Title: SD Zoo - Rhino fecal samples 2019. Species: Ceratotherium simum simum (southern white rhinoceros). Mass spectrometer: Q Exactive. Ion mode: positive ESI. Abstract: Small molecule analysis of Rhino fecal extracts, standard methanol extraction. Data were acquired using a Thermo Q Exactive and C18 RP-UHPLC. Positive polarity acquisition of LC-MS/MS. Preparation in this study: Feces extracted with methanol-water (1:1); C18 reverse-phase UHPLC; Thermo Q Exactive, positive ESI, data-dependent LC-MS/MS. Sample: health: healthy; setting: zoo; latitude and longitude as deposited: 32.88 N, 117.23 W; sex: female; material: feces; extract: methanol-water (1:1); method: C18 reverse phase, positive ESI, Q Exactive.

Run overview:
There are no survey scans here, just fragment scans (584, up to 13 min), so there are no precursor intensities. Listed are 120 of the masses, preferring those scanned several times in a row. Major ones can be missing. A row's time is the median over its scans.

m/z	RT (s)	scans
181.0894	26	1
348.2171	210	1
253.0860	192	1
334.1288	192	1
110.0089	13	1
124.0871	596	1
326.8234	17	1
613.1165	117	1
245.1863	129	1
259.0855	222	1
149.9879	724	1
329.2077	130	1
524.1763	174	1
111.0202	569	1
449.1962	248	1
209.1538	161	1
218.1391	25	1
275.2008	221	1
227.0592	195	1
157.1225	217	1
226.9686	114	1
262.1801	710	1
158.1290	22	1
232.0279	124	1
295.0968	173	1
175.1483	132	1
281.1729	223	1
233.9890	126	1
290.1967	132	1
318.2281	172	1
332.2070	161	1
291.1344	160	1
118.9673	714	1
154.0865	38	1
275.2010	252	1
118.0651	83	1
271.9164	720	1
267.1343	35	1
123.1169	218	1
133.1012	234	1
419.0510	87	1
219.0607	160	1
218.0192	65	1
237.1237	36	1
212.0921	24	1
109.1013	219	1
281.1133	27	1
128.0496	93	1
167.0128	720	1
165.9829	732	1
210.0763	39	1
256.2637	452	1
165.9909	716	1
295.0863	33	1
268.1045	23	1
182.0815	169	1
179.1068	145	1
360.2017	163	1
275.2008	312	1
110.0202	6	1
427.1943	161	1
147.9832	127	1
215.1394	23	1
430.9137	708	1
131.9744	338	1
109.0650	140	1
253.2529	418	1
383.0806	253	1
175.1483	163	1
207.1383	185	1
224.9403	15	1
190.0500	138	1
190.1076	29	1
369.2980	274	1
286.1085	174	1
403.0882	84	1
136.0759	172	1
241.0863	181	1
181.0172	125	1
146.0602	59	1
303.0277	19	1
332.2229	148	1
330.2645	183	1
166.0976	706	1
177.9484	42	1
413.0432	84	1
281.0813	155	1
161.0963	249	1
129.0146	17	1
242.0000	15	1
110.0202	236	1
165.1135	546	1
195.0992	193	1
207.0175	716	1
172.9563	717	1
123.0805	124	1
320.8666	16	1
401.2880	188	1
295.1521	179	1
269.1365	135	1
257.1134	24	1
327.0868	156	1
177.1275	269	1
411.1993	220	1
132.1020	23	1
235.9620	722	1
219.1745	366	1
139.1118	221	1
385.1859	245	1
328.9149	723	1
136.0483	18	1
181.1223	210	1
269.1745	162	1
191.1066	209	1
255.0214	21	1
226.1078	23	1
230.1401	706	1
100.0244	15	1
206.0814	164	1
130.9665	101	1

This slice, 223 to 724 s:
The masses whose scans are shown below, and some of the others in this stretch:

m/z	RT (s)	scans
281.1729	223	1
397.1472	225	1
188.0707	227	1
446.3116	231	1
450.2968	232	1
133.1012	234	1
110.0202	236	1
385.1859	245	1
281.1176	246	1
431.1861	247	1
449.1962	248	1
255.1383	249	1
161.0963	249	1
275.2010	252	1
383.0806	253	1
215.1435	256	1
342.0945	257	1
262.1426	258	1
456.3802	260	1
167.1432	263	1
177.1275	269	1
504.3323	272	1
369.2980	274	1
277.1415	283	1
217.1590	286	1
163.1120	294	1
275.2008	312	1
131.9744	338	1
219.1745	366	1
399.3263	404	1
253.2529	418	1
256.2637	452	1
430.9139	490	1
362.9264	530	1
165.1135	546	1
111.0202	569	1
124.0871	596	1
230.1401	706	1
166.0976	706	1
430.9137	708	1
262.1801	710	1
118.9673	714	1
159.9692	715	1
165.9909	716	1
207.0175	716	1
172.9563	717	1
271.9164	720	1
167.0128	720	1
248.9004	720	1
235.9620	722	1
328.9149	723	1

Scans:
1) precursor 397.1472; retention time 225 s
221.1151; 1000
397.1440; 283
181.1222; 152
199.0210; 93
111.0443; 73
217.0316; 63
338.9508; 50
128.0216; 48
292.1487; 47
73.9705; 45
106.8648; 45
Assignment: Best ion formula, uncertain: C17H26NaO9+.
Peak assignments:
397.1440 C17H26NaO9+ (precursor)
221.1151 C11H18NaO3+
217.0316 C6H10NaO7+
199.0210 C6H8NaO6+
181.1222 C11H17O2+
111.0443 C6H7O2+

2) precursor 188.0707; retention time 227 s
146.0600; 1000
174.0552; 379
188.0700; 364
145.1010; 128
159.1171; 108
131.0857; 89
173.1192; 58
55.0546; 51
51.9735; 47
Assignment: The ion is C11H10NO2+.
Peak assignments:
188.0700 C11H10NO2+ (precursor)
174.0552 C10H8NO2+ (CH2 lost)
146.0600 C9H8NO+ (C2H2O lost)

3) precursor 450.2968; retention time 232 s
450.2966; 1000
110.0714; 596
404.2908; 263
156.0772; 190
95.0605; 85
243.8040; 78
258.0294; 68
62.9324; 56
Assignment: Likely formula C24H39N3O5 ([M+H]+, ion C24H40N3O5+).
Peak assignments:
450.2966 C24H40N3O5+ (precursor)
404.2908 C23H38N3O3+ (CH2O2 lost)
156.0772 C6H10N3O2+
110.0714 C5H8N3+
95.0605 C5H7N2+

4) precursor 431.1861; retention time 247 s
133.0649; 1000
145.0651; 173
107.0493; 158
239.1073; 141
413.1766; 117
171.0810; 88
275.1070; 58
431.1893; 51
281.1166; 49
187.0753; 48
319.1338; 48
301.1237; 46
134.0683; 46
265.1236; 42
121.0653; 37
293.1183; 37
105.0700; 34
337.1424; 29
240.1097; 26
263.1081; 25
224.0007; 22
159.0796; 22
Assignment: The ion is C27H27O5+.
Peak assignments:
431.1893 C27H27O5+ (precursor)
319.1338 C21H19O3+
281.1166 C18H17O3+
275.1070 C19H15O2+
239.1073 C16H15O2+
187.0753 C12H11O2+
171.0810 C12H11O+
145.0651 C10H9O+
133.0649 C9H9O+
107.0493 C7H7O+

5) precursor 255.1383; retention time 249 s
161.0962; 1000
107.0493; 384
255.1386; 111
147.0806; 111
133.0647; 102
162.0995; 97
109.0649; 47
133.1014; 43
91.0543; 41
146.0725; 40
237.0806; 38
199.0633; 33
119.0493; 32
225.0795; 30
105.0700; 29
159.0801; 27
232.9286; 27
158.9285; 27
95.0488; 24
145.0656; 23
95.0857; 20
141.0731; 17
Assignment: The ion is C17H19O2+.
Peak assignments:
255.1386 C17H19O2+ (precursor)
161.0962 C11H13O+ (C6H6O lost)
147.0806 C10H11O+
133.1014 C10H13+
133.0647 C9H9O+
109.0649 C7H9O+
107.0493 C7H7O+
91.0543 C7H7+

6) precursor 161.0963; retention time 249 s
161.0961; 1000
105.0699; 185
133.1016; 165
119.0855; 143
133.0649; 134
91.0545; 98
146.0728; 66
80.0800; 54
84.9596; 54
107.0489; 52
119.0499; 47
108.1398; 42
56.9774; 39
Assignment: The ion is C11H13O+.
Peak assignments:
161.0961 C11H13O+ (precursor)
146.0728 C10H10O+•
133.1016 C10H13+ (CO lost)
133.0649 C9H9O+ (C2H4 lost)
119.0855 C9H11+ (C2H2O lost)
119.0499 C8H7O+ (C3H6 lost)
107.0489 C7H7O+ (C4H6 lost)
105.0699 C8H9+ (C3H4O lost)
91.0545 C7H7+ (C4H6O lost)

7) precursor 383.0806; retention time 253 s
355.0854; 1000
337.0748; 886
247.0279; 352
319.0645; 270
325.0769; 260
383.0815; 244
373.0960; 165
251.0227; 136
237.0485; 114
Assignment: Losses from the precursor: CO to 355.0854, CH2O2 to 337.0748, CH2O2 + H2O to 319.0645. Formula: undetermined. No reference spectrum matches.

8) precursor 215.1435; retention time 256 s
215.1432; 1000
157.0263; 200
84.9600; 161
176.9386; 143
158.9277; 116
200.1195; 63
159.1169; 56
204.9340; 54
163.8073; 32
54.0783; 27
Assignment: Best ion formula, uncertain: C15H19O+. This scan alone may not settle the call.

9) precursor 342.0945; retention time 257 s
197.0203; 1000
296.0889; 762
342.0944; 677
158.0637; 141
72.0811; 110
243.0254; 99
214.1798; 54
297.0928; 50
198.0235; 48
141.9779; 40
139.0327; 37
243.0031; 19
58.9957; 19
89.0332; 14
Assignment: Likely formula C14H19N3O3S2 ([M+H]+, ion C14H20N3O3S2+).
Candidates for C14H19N3O3S2 [M+H]+, with the chance of each:
CCc1nc(C2=NC(C(=O)NC(C(=O)O)C(C)C)CS2)cs1 (in silico) (11%)
other (89%)
Peak assignments:
342.0944 C14H20N3O3S2+ (precursor)
296.0889 C13H18N3OS2+ (CH2O2 lost)
243.0254 C9H11N2O2S2+ (C5H9NO lost)
197.0203 C8H9N2S2+
158.0637 C7H12NOS+
72.0811 C4H10N+

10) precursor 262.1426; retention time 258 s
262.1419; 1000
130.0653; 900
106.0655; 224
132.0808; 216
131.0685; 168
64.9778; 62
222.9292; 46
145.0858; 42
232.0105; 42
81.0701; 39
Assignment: By mass alone: 132.0808 C9H10N+, 130.0653 C9H8N+, 106.0655 C7H8N+. Formula: undetermined. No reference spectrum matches.

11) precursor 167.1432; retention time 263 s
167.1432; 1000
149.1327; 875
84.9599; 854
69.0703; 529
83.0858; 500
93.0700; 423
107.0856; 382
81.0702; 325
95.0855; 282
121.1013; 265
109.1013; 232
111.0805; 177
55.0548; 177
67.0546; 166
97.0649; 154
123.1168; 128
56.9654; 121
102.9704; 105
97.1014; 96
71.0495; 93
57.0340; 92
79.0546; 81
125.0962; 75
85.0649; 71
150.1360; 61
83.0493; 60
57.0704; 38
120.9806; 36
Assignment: The ion is C11H19O+.
Peak assignments:
167.1432 C11H19O+ (precursor)
149.1327 C11H17+ (H2O lost)
125.0962 C8H13O+ (C3H6 lost)
123.1168 C9H15+ (C2H4O lost)
121.1013 C9H13+ (C2H6O lost)
111.0805 C7H11O+ (C4H8 lost)
109.1013 C8H13+ (C3H6O lost)
107.0856 C8H11+ (C3H8O lost)
97.1014 C7H13+ (C4H6O lost)
97.0649 C6H9O+ (C5H10 lost)
95.0855 C7H11+ (C4H8O lost)
93.0700 C7H9+ (C4H10O lost)
85.0649 C5H9O+ (C6H10 lost)
83.0858 C6H11+ (C5H8O lost)
83.0493 C5H7O+ (C6H12 lost)
81.0702 C6H9+ (C5H10O lost)
79.0546 C6H7+ (C5H12O lost)
71.0495 C4H7O+ (C7H12 lost)
69.0703 C5H9+ (C6H10O lost)
67.0546 C5H7+
57.0704 C4H9+
57.0340 C3H5O+
55.0548 C4H7+

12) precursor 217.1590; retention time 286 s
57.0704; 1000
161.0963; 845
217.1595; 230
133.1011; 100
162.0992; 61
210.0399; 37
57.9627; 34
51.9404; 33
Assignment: Likely formula C15H20O ([M+H]+, ion C15H21O+).
Candidates for C15H20O [M+H]+, with the chance of each:
6-tert-butyl-2,2-dimethylchromene, CC1(C)C=Cc2cc(C(C)(C)C)ccc2O1 (22%)
other (78%)
Peak assignments:
217.1595 C15H21O+ (precursor)
161.0963 C11H13O+ (C4H8 lost)
133.1011 C10H13+ (C5H8O lost)
57.0704 C4H9+

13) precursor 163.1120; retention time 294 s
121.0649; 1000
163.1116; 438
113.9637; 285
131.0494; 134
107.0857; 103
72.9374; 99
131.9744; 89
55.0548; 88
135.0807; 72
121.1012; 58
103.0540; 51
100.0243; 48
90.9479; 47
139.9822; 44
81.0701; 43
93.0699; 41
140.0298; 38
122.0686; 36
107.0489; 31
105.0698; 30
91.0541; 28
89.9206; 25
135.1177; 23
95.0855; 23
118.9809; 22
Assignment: Likely formula C11H14O ([M+H]+, ion C11H15O+).
Peak assignments:
163.1116 C11H15O+ (precursor)
135.0807 C9H11O+ (C2H4 lost)
121.1012 C9H13+ (C2H2O lost)
121.0649 C8H9O+ (C3H6 lost)
107.0857 C8H11+ (C3H4O lost)
103.0540 C8H7+ (C3H8O lost)
93.0699 C7H9+ (C4H6O lost)
81.0701 C6H9+ (C5H6O lost)
55.0548 C4H7+

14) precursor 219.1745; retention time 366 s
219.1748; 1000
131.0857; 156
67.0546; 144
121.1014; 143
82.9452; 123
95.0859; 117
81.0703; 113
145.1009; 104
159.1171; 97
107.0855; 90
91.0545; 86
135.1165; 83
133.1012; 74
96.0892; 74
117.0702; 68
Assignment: The ion is C15H23O+.
Peak assignments:
219.1748 C15H23O+ (precursor)
159.1171 C12H15+ (C3H8O lost)
145.1009 C11H13+ (C4H10O lost)
135.1165 C10H15+ (C5H8O lost)
133.1012 C10H13+ (C5H10O lost)
131.0857 C10H11+ (C5H12O lost)
121.1014 C9H13+ (C6H10O lost)
117.0702 C9H9+
107.0855 C8H11+
95.0859 C7H11+
91.0545 C7H7+
81.0703 C6H9+
67.0546 C5H7+

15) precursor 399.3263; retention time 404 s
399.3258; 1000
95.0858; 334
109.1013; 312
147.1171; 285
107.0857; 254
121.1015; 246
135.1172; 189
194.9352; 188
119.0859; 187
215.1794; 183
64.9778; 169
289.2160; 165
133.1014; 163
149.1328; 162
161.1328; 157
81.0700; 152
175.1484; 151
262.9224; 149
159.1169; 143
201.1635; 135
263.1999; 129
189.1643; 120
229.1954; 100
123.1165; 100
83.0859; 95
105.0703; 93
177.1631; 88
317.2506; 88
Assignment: Likely formula C27H46O4 ([M+H-2H2O]+, ion C27H43O2+).
Candidates, with the chance of each:
3beta,7beta-Dihydroxy-5beta-cholestan-26-oic acid, CC(CCCC(C)C1CCC2C3C(O)CC4CC(O)CCC4(C)C3CCC12C)C(=O)O as [M+H-2H2O]+ (21%)
3-hydroxy-5-cholestenoic acid, CC(CCCC(C)C1CCC2C3CC=C4CC(O)CCC4(C)C3CCC12C)C(=O)O as [M+H-H2O]+ (20%)
other (59%)
Peak assignments:
399.3258 C27H43O2+ (precursor)
289.2160 C19H29O2+
263.1999 C17H27O2+
229.1954 C17H25+
215.1794 C16H23+
201.1635 C15H21+
189.1643 C14H21+
177.1631 C13H21+
175.1484 C13H19+
161.1328 C12H17+
159.1169 C12H15+
149.1328 C11H17+
147.1171 C11H15+
135.1172 C10H15+
133.1014 C10H13+
123.1165 C9H15+
121.1015 C9H13+
119.0859 C9H11+
109.1013 C8H13+
107.0857 C8H11+
105.0703 C8H9+
95.0858 C7H11+
83.0859 C6H11+
81.0700 C6H9+

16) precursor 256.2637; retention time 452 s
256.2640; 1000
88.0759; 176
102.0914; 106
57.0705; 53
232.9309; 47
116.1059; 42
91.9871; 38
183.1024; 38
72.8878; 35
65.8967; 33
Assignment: Likely formula C16H33NO ([M+H]+, ion C16H34NO+).
Candidates for C16H33NO [M+H]+, with the chance of each:
Palmitamide, CCCCCCCCCCCCCCCC(N)=O (47%)
other (53%)
Peak assignments:
256.2640 C16H34NO+ (precursor)
102.0914 C5H12NO+
88.0759 C4H10NO+
57.0705 C4H9+

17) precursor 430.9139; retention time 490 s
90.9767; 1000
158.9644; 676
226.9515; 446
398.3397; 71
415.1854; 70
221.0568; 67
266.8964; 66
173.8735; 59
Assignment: Reads as salt cluster ion.

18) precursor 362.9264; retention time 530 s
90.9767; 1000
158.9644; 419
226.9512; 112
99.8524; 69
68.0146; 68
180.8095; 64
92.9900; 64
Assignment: Reads as salt cluster ion.

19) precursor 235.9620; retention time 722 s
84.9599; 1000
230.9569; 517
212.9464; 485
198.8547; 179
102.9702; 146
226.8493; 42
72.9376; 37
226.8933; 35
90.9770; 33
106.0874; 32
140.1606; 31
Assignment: Reads as inorganic or metal-containing ion.

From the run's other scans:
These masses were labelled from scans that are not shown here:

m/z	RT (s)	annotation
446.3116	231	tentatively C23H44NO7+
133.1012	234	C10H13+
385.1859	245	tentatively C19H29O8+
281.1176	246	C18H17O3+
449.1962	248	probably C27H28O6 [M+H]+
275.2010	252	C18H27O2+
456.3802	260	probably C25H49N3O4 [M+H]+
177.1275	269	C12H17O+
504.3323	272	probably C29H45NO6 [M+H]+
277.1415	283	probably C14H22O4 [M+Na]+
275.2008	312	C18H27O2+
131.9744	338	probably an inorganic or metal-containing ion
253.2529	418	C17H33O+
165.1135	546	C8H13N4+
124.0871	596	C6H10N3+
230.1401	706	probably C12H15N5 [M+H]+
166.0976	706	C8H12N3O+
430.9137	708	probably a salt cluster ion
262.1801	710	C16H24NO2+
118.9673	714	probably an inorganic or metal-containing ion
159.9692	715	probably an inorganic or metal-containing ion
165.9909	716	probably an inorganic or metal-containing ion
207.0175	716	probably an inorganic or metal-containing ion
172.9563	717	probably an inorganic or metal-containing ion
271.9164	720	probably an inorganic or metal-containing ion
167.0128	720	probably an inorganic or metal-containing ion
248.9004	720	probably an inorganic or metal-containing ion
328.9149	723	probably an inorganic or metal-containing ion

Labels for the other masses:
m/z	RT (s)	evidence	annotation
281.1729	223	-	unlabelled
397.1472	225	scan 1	tentatively C17H26NaO9+
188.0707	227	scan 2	C11H10NO2+
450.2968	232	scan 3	probably C24H39N3O5 [M+H]+
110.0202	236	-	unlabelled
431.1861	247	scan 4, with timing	probably [M+H-H2O]+ of the molecule that gives 449.1962 (C27H28O6)
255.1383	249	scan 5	C17H19O2+
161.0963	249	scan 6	C11H13O+
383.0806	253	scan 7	unlabelled
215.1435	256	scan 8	tentatively C15H19O+
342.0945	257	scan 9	probably C14H19N3O3S2 [M+H]+
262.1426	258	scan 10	unlabelled
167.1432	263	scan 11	C11H19O+
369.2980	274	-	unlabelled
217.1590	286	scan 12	probably C15H20O [M+H]+
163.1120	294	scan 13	probably C11H14O [M+H]+
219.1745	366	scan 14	C15H23O+
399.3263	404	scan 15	probably C27H46O4 [M+H-2H2O]+
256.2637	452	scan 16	probably C16H33NO [M+H]+
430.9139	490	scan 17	probably a salt cluster ion
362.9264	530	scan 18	probably a salt cluster ion
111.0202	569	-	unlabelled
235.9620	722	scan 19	probably an inorganic or metal-containing ion

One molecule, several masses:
- At 248 s, 2 masses probably come from one molecule, C27H28O6: 449.1962 [M+H]+ and 431.1861 [M+H-H2O]+.